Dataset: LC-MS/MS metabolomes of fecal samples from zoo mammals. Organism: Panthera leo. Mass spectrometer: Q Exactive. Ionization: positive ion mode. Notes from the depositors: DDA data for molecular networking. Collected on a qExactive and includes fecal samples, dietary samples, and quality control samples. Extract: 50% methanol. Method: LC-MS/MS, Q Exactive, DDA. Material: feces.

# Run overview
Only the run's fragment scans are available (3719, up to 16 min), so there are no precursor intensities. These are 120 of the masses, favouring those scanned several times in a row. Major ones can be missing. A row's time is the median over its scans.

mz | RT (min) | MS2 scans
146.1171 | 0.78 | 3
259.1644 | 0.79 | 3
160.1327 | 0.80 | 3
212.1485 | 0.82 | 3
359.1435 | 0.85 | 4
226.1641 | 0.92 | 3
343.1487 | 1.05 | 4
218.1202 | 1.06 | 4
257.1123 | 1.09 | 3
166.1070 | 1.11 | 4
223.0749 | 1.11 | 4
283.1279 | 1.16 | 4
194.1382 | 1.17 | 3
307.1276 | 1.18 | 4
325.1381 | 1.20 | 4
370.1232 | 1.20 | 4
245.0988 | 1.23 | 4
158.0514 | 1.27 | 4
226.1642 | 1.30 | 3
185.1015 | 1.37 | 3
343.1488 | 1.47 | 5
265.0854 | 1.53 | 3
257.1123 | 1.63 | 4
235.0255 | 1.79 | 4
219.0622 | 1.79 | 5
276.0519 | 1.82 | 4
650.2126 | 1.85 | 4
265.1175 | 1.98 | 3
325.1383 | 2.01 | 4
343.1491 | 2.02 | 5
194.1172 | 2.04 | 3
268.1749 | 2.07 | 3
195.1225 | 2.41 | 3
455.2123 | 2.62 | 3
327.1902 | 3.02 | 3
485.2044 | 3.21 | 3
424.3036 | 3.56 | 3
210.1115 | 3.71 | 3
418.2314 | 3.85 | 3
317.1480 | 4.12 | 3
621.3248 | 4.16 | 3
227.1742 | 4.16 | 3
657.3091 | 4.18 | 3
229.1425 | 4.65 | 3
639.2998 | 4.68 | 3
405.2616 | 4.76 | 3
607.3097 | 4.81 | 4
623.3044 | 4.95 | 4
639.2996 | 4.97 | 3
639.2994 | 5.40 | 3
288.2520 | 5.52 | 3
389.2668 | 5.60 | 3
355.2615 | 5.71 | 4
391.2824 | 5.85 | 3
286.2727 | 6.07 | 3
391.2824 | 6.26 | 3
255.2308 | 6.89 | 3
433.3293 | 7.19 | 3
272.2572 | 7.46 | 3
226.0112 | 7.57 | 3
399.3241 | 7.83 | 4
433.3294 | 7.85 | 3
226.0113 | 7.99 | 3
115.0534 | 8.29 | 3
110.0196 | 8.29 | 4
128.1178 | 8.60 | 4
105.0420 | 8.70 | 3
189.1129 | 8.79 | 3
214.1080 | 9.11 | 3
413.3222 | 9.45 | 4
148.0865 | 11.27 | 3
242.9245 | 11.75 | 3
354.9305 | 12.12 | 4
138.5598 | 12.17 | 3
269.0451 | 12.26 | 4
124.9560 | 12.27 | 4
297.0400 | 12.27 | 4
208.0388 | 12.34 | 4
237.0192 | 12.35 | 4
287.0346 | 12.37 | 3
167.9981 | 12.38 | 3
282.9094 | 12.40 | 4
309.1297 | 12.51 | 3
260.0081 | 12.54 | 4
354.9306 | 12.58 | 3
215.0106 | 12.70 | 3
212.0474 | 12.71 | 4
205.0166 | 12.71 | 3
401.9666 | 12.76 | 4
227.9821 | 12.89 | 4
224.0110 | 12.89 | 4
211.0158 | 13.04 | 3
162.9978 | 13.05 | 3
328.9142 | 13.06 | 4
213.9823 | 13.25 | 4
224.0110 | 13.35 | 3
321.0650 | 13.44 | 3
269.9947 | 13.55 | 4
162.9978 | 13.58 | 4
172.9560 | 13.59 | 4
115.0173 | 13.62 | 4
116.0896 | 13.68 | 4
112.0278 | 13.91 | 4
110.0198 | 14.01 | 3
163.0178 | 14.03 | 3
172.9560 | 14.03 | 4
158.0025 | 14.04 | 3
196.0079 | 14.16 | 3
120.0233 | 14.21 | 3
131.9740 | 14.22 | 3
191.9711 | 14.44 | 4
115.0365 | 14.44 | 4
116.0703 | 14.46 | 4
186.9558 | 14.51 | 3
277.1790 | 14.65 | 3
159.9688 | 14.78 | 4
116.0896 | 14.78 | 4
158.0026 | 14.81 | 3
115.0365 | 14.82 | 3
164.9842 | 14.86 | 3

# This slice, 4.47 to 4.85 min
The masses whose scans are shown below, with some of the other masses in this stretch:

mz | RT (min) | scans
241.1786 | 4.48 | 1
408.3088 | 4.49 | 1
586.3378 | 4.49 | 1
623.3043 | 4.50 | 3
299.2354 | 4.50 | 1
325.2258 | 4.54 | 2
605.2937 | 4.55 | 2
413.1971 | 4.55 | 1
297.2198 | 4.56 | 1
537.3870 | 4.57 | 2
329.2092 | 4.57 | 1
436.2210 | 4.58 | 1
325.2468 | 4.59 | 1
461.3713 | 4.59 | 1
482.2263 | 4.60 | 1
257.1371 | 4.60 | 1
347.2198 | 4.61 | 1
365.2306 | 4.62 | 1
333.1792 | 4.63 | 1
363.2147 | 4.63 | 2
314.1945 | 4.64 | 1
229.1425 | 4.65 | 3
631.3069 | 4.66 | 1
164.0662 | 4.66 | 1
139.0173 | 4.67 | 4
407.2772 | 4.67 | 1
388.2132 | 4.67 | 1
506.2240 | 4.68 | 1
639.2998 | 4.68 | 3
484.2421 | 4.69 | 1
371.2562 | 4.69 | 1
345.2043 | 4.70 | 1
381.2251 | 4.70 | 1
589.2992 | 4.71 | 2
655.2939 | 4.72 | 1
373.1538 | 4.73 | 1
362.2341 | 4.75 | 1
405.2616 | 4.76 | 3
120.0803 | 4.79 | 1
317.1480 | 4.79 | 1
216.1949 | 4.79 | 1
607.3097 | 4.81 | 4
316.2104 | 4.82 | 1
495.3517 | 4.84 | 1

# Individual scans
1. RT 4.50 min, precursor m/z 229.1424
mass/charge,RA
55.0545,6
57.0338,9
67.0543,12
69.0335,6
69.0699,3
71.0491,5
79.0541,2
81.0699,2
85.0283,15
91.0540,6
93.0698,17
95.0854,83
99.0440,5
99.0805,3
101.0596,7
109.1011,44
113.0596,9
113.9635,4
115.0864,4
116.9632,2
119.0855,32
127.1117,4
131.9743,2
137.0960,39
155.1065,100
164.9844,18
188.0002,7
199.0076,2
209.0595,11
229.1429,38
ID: C12H21O4+; most likely C12H20O4 as [M+H]+. No structure assigned. (p = 0.94).
Peak assignments:
  55.0545 C4H7+
  57.0338 C3H5O+
  67.0543 C5H7+
  69.0335 C4H5O+
  71.0491 C4H7O+
  85.0283 C4H5O2+
  91.0540 C7H7+
  93.0698 C7H9+
  95.0854 C7H11+
  99.0440 C5H7O2+
  101.0596 C5H9O2+
  109.1011 C8H13+
  113.0596 C6H9O2+
  119.0855 C9H11+
  137.0960 C9H13O+ (loss of C3H8O3)
  155.1065 C9H15O2+ (loss of C3H6O2)
  229.1429 precursor

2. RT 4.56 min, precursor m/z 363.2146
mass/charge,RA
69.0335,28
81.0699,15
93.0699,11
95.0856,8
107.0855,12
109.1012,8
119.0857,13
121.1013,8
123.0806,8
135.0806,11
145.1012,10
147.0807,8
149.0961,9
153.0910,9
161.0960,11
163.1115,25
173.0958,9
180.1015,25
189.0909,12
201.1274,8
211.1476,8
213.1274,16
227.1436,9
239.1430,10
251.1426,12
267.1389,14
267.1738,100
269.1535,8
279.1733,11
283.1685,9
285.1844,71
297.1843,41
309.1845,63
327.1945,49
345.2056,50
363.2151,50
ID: C21H31O5+; most likely C21H30O5 as [M+H]+. No structure assigned. (p = 0.89). Likely class: Steroids and steroid derivatives.
Structure candidates for C21H30O5 [M+H]+, most likely first:
  CC12CCC(=O)C=C1CCC1C2C(=O)CC2(C)C1CCC2(O)C(O)CO, p=18%
  CC12CCC(=O)C=C1CCC1C2C(O)CC23COC(O)(CO)C2CCC13, p=8%
  CC12CCC(=O)C=C1CCC1C2C(O)CC2(C)C1CCC21OC1(O)CO, p=6%
  CC12CCC(=O)C=C1CCC1C2C(=O)CC2(C)C(C(O)CO)CCC12O, p=5%
  none of these, p=63%
Peak assignments:
  69.0335 C4H5O+
  81.0699 C6H9+
  93.0699 C7H9+
  95.0856 C7H11+
  107.0855 C8H11+
  109.1012 C8H13+
  119.0857 C9H11+
  121.1013 C9H13+
  123.0806 C8H11O+
  135.0806 C9H11O+
  145.1012 C11H13+
  147.0807 C10H11O+
  149.0961 C10H13O+
  153.0910 C9H13O2+
  161.0960 C11H13O+
  163.1115 C11H15O+
  173.0958 C12H13O+
  189.0909 C12H13O2+
  201.1274 C14H17O+
  211.1476 C16H19+
  213.1274 C15H17O+
  227.1436 C16H19O+
  251.1426 C18H19O+
  267.1738 C19H23O+
  269.1535 C18H21O2+
  279.1733 C20H23O+
  283.1685 C19H23O2+
  285.1844 C19H25O2+ (loss of C2H6O3)
  297.1843 C20H25O2+
  309.1845 C21H25O2+ (loss of 3 H2O)
  327.1945 C21H27O3+ (loss of 2 H2O)
  345.2056 C21H29O4+ (loss of H2O)
  363.2151 precursor

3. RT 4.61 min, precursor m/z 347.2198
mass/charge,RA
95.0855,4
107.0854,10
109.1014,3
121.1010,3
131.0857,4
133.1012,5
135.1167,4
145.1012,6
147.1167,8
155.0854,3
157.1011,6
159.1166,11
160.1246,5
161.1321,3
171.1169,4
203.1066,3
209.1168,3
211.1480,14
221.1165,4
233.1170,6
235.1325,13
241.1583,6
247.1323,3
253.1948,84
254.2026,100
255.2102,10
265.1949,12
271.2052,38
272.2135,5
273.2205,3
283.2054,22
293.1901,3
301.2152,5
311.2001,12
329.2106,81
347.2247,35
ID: Ion formula C21H31O4+; adduct and structure open. (p = 0.99). Likely class: Steroids and steroid derivatives.
Peak assignments:
  95.0855 C7H11+
  107.0854 C8H11+
  133.1012 C10H13+
  135.1167 C10H15+
  145.1012 C11H13+
  147.1167 C11H15+
  157.1011 C12H13+
  159.1166 C12H15+
  211.1480 C16H19+
  221.1165 C13H17O3+
  233.1170 C14H17O3+
  235.1325 C14H19O3+
  241.1583 C17H21O+
  253.1948 C19H25+ (loss of C2H6O4)
  254.2026 C19H26+•
  255.2102 C19H27+ (loss of C2H4O4)
  265.1949 C20H25+
  271.2052 C19H27O+ (loss of C2H4O3)
  283.2054 C20H27O+ (loss of CH2O2 + H2O)
  301.2152 C20H29O2+ (loss of CH2O2)
  311.2001 C21H27O2+ (loss of 2 H2O)
  329.2106 C21H29O3+ (loss of H2O)
  347.2247 precursor

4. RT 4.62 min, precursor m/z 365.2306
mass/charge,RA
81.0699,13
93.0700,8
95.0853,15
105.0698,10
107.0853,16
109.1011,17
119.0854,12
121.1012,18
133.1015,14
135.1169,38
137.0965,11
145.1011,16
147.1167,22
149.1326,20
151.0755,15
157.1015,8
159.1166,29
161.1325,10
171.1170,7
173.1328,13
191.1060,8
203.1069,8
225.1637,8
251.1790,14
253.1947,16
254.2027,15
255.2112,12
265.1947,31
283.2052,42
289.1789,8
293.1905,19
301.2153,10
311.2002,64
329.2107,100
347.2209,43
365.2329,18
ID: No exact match. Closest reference: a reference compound, CC(CCC(=O)O)C1CCC2C3C(=O)C(O)C4CC(O)CCC4(C)C3CCC12C ([M+H]+ 407.2792), shifted by -42.0470 (-C3H6). Likely C21H32O5, observed as [M+H]+. Treat the relationship as a lead only.
Peak assignments:
  81.0699 C6H9+
  93.0700 C7H9+
  95.0853 C7H11+
  105.0698 C8H9+
  107.0853 C8H11+
  109.1011 C8H13+
  119.0854 C9H11+
  121.1012 C9H13+
  133.1015 C10H13+
  135.1169 C10H15+
  145.1011 C11H13+
  147.1167 C11H15+
  149.1326 C11H17+
  151.0755 C9H11O2+
  157.1015 C12H13+
  159.1166 C12H15+
  161.1325 C12H17+
  171.1170 C13H15+
  173.1328 C13H17+
  251.1790 C19H23+
  265.1947 C20H25+
  283.2052 C20H27O+
  293.1905 C21H25O+
  301.2153 C20H29O2+ (loss of CH2O2 + H2O)
  311.2002 C21H27O2+ (loss of 3 H2O)
  329.2107 C21H29O3+ (loss of 2 H2O)
  347.2209 C21H31O4+ (loss of H2O)
  365.2329 precursor

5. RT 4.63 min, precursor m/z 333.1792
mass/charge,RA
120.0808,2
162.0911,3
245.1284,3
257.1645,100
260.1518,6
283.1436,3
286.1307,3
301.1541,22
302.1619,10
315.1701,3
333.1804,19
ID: C18H25N2O4+; most likely C18H24N2O4 as [M+H]+. No structure assigned. (p = 0.97).
Peak assignments:
  257.1645 C16H21N2O+ (loss of C2H4O3)
  301.1541 C17H21N2O3+ (loss of CH4O)
  302.1619 C17H22N2O3+•
  333.1804 precursor

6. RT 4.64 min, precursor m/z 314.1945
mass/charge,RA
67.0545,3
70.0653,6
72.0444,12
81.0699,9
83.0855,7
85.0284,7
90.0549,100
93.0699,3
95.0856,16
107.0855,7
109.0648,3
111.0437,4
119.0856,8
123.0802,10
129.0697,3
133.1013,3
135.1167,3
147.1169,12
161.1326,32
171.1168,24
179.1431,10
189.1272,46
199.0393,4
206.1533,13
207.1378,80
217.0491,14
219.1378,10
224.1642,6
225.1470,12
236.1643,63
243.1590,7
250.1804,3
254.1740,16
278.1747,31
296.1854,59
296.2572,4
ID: Ion formula C16H28NO5+; adduct and structure open. (p = 0.97).
Peak assignments:
  70.0653 C4H8N+
  72.0444 C3H6NO+
  81.0699 C6H9+
  83.0855 C6H11+
  85.0284 C4H5O2+
  90.0549 C3H8NO2+
  95.0856 C7H11+
  107.0855 C8H11+
  119.0856 C9H11+
  123.0802 C8H11O+
  147.1169 C11H15+
  161.1326 C12H17+
  171.1168 C13H15+
  179.1431 C12H19O+
  189.1272 C13H17O+
  206.1533 C13H20NO+
  207.1378 C13H19O2+
  219.1378 C14H19O2+
  224.1642 C13H22NO2+ (loss of C3H6O3)
  236.1643 C14H22NO2+ (loss of C2H6O3)
  243.1590 C13H23O4+ (loss of C3H5NO)
  254.1740 C14H24NO3+ (loss of C2H4O2)
  278.1747 C16H24NO3+ (loss of 2 H2O)
  296.1854 C16H26NO4+ (loss of H2O)

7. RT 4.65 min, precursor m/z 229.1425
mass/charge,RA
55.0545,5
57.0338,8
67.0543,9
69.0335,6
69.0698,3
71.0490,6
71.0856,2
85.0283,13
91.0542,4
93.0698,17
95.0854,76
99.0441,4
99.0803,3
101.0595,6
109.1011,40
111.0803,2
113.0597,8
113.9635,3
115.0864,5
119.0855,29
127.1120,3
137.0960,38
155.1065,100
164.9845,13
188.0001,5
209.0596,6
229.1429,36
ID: C12H21O4+; most likely C12H20O4 as [M+H]+. No structure assigned. (p = 0.94).
Peak assignments:
  55.0545 C4H7+
  57.0338 C3H5O+
  67.0543 C5H7+
  69.0335 C4H5O+
  71.0490 C4H7O+
  85.0283 C4H5O2+
  91.0542 C7H7+
  93.0698 C7H9+
  95.0854 C7H11+
  99.0441 C5H7O2+
  101.0595 C5H9O2+
  109.1011 C8H13+
  113.0597 C6H9O2+
  119.0855 C9H11+
  137.0960 C9H13O+ (loss of C3H8O3)
  155.1065 C9H15O2+ (loss of C3H6O2)
  229.1429 precursor

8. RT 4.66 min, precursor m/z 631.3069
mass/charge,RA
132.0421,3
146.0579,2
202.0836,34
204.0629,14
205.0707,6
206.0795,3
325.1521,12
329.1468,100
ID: Best ion formula, uncertain: C33H44N4NaO7+. (p = 0.51).
Structure candidates for C33H44N4O7 [M+Na]+, most likely first:
  CCC1=C(C)C(Cc2[nH]c(Cc3[nH]c(CC4NC(=O)C(C)=C4CCO)c(C)c3CCC(=O)O)c(CCC(=O)O)c2C)NC1=O, p=25%
  none of these, p=75%
Peak assignments:
  202.0836 C10H13NNaO2+
  204.0629 C9H11NNaO3+
  205.0707 C8H13O6+
  325.1521 C17H22N2NaO3+
  329.1468 C16H22N2NaO4+

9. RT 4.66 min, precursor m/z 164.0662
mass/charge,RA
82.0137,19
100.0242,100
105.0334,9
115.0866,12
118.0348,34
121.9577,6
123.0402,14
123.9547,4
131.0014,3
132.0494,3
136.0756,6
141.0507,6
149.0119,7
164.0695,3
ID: Not annotated.

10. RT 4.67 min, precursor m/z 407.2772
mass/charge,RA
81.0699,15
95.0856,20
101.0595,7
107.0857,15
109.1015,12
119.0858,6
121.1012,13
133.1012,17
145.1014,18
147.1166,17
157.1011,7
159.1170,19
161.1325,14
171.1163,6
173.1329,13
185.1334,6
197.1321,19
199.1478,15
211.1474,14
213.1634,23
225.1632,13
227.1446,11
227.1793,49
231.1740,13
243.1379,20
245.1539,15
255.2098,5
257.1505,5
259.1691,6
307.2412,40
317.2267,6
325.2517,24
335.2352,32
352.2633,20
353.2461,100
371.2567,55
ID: [M+H]+ of C24H38O5; probably 3-alpha-7-beta-12-keto, CC(CCC(=O)O)C1CCC2C3C(O)CC4CC(O)CCC4(C)C3CC(=O)C12C or a near isomer. (p = 0.77). Likely class: Steroids and steroid derivatives.
Structure candidates for C24H38O5 [M+H]+, most likely first:
  3-alpha-7-beta-12-keto, CC(CCC(=O)O)C1CCC2C3C(O)CC4CC(O)CCC4(C)C3CC(=O)C12C, p=46%
  3alpha,12beta-Dihydroxy-11-oxo-5beta-cholan-24-oic Acid, CC(CCC(=O)O)C1CCC2C3CCC4CC(O)CCC4(C)C3C(=O)C(O)C12C, p=6%
  CC(CCC(=O)O)C1CC(=O)C2C3CCC4CC(O)CCC4(C)C3CC(O)C12C, p=5%
  none of these, p=43%
Peak assignments:
  81.0699 C6H9+
  95.0856 C7H11+
  101.0595 C5H9O2+
  107.0857 C8H11+
  109.1015 C8H13+
  119.0858 C9H11+
  121.1012 C9H13+
  133.1012 C10H13+
  145.1014 C11H13+
  147.1166 C11H15+
  157.1011 C12H13+
  159.1170 C12H15+
  161.1325 C12H17+
  171.1163 C13H15+
  173.1329 C13H17+
  197.1321 C15H17+
  199.1478 C15H19+
  211.1474 C16H19+
  213.1634 C16H21+
  227.1793 C17H23+
  231.1740 C16H23O+
  245.1539 C16H21O2+
  255.2098 C19H27+
  259.1691 C17H23O2+
  307.2412 C23H31+
  317.2267 C24H29+
  325.2517 C23H33O+
  353.2461 C24H33O2+ (loss of 3 H2O)
  371.2567 C24H35O3+ (loss of 2 H2O)

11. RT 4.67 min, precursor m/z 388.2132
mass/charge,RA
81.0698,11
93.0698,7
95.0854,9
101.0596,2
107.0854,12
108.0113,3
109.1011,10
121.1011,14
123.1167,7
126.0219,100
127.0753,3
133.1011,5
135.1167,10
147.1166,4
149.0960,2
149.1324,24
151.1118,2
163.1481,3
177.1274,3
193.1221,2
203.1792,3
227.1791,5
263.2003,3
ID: C19H34NO5S+; most likely C19H33NO5S as [M+H]+. No structure assigned. (p = 0.70).
Structure candidates for C19H33NO5S [M+H]+, most likely first:
  CC(=CCCC(C)=CCNCCS(=O)(=O)O)CCC=C(C)CCC(=O)O (in silico), p=13%
  none of these, p=87%
Peak assignments:
  81.0698 C6H9+
  93.0698 C7H9+
  95.0854 C7H11+
  107.0854 C8H11+
  109.1011 C8H13+
  121.1011 C9H13+
  123.1167 C9H15+
  126.0219 C2H8NO3S+
  133.1011 C10H13+
  135.1167 C10H15+
  147.1166 C11H15+
  149.1324 C11H17+
  227.1791 C17H23+

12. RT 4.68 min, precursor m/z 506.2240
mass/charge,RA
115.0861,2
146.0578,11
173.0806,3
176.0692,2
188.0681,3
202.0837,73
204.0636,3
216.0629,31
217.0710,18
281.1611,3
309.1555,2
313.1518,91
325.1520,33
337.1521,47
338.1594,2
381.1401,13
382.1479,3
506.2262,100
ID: C26H33N3NaO6+; most likely C26H33N3O6 as [M+Na]+. No structure assigned. (p = 0.85).
Peak assignments:
  146.0578 C7H9NNaO+
  202.0837 C10H13NNaO2+
  216.0629 C10H11NNaO3+
  217.0710 C9H13O6+
  313.1518 C16H22N2NaO3+
  325.1520 C17H22N2NaO3+
  337.1521 C18H22N2NaO3+
  506.2262 precursor

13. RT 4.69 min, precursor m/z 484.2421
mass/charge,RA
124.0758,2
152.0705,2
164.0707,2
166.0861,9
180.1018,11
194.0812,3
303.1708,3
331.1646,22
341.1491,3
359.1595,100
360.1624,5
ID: Elutes with scan 12, and the two masses fit one molecule, C26H33N3O6, as [M+Na]+ there and [M+H]+ here. The ion is then C26H34N3O6+.
Peak assignments:
  166.0861 C9H12NO2+
  180.1018 C10H14NO2+
  331.1646 C18H23N2O4+
  359.1595 C19H23N2O5+

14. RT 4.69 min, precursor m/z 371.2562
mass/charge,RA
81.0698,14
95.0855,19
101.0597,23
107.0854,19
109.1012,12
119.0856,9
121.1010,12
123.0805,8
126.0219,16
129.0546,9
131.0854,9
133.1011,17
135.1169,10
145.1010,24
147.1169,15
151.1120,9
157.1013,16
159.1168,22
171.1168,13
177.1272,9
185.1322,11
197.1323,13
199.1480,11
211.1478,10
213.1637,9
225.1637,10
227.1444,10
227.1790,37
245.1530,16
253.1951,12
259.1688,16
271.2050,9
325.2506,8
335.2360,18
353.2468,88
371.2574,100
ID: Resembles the [M+H-2H2O]+ spectrum of cholic acid (CC(CCC(=O)O)C1CCC2C3C(O)CC4CC(O)CCC4(C)C3CC(O)C12C, m/z 373.2737); the precursor differs by -H2. Ion formula C24H35O3+. The scaffold is a hypothesis.
Peak assignments:
  81.0698 C6H9+
  95.0855 C7H11+
  101.0597 C5H9O2+
  107.0854 C8H11+
  109.1012 C8H13+
  119.0856 C9H11+
  121.1010 C9H13+
  131.0854 C10H11+
  133.1011 C10H13+
  135.1169 C10H15+
  145.1010 C11H13+
  147.1169 C11H15+
  157.1013 C12H13+
  159.1168 C12H15+
  171.1168 C13H15+
  185.1322 C14H17+
  197.1323 C15H17+
  199.1480 C15H19+
  211.1478 C16H19+
  213.1637 C16H21+
  225.1637 C17H21+
  227.1790 C17H23+
  245.1530 C16H21O2+
  253.1951 C19H25+
  259.1688 C17H23O2+
  335.2360 C24H31O+ (loss of 2 H2O)
  353.2468 C24H33O2+ (loss of H2O)
  371.2574 precursor

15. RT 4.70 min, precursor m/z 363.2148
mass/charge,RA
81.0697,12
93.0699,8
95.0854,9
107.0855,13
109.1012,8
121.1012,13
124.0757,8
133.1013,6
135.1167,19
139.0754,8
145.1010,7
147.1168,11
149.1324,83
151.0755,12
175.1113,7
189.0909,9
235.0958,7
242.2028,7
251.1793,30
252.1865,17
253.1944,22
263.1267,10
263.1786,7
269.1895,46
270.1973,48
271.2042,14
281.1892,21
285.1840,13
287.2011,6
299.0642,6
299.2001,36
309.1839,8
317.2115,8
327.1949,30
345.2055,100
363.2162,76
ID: Ion formula C21H31O5+; adduct and structure open. (p = 1.00).
Peak assignments:
  81.0697 C6H9+
  93.0699 C7H9+
  95.0854 C7H11+
  107.0855 C8H11+
  109.1012 C8H13+
  121.1012 C9H13+
  133.1013 C10H13+
  135.1167 C10H15+
  139.0754 C8H11O2+
  145.1010 C11H13+
  147.1168 C11H15+
  149.1324 C11H17+
  151.0755 C9H11O2+
  175.1113 C12H15O+
  189.0909 C12H13O2+
  235.0958 C13H15O4+
  251.1793 C19H23+
  252.1865 C19H24+•
  253.1944 C19H25+
  263.1267 C15H19O4+
  263.1786 C20H23+
  269.1895 C19H25O+ (loss of C2H6O4)
  270.1973 C19H26O+•
  281.1892 C20H25O+
  285.1840 C19H25O2+ (loss of C2H6O3)
  287.2011 C19H27O2+ (loss of C2H4O3)
  299.2001 C20H27O2+ (loss of CH2O2 + H2O)
  309.1839 C21H25O2+ (loss of 3 H2O)
  317.2115 C20H29O3+ (loss of CH2O2)
  327.1949 C21H27O3+ (loss of 2 H2O)
  345.2055 C21H29O4+ (loss of H2O)
  363.2162 precursor

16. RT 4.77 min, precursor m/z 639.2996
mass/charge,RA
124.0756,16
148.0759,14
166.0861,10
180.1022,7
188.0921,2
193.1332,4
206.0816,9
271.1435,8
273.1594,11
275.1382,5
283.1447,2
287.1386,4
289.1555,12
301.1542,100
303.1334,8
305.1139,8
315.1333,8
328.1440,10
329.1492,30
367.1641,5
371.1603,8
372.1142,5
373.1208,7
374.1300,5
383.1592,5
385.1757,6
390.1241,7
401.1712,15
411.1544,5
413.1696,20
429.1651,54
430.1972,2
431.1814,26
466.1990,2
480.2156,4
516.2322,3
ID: By mass alone: 124.0756 C7H10NO+. Formula candidates: C33H43N4O9+ 0.11.

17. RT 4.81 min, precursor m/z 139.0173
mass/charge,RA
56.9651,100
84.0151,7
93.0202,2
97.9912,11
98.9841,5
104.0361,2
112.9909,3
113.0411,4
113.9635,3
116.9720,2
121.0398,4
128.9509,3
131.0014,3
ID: Probably not a sample metabolite as such: calcium adduct ion, CaC4H7N2O+. (p = 0.92)

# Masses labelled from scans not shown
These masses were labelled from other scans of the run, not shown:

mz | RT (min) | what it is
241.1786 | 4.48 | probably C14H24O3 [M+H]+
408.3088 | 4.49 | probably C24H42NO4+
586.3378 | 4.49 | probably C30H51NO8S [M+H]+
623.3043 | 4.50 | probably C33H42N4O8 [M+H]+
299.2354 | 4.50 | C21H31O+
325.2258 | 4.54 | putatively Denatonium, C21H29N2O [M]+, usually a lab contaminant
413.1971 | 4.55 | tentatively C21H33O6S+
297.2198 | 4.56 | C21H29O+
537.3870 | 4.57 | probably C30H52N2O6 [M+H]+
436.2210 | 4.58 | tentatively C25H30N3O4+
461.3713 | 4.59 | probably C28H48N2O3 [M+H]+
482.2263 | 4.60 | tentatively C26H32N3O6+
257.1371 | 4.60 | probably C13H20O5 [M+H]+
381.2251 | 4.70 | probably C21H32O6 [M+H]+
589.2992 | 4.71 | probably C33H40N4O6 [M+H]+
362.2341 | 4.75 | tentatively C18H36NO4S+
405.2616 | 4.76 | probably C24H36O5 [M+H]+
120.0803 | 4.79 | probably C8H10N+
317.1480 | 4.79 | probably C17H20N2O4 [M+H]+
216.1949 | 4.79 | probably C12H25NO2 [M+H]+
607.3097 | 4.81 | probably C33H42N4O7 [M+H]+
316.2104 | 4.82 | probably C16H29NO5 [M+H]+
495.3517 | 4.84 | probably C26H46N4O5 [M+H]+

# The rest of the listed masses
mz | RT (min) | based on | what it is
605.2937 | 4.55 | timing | probably [M+H-H2O]+ of the molecule that gives 623.3043 (C33H42N4O8)
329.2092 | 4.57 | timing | probably [M+H-2H2O]+ of the molecule that gives 365.2306 (C21H32O5)
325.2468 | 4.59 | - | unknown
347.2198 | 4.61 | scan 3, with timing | probably [M+H-H2O]+ of the molecule that gives 365.2306 (C21H32O5)
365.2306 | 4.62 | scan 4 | probably C21H32O5 [M+H]+
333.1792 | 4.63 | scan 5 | probably C18H24N2O4 [M+H]+
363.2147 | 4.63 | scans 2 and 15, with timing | probably [M+H-H2O]+ of the molecule that gives 381.2251 (C21H32O6)
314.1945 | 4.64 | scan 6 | C16H28NO5+
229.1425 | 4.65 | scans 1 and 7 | probably C12H20O4 [M+H]+
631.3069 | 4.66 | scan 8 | tentatively C33H44N4NaO7+
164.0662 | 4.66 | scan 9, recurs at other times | unknown (perhaps background, or a peak's tail)
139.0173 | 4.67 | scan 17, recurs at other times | probably a calcium adduct ion (perhaps background, or a peak's tail)
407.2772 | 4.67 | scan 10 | likely 3-alpha-7-beta-12-keto or an isomer, C24H38O5 [M+H]+
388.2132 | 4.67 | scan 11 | probably C19H33NO5S [M+H]+
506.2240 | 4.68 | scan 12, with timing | probably [M+Na]+ of the molecule that gives 484.2421 (C26H33N3O6)
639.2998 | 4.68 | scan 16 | unknown
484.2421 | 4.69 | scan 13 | probably C26H33N3O6 [M+H]+
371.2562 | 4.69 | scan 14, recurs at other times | C24H35O3+ (perhaps background, or a peak's tail)
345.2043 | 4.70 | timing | probably [M+H-2H2O]+ of the molecule that gives 381.2251 (C21H32O6)
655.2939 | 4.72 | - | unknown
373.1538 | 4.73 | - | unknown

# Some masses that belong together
- At 4.50 min, 2 masses probably come from one molecule, C33H42N4O8: 623.3043 [M+H]+ and 605.2937 [M+H-H2O]+.
- At 4.62 min, 3 masses probably come from one molecule, C21H32O5: 365.2306 [M+H]+, 347.2198 [M+H-H2O]+ and 329.2092 [M+H-2H2O]+.
- At 4.69 min, 2 masses probably come from one molecule, C26H33N3O6: 484.2421 [M+H]+ and 506.2240 [M+Na]+.
- At 4.70 min, 3 masses probably come from one molecule, C21H32O6: 381.2251 [M+H]+, 363.2147 [M+H-H2O]+ and 345.2043 [M+H-2H2O]+.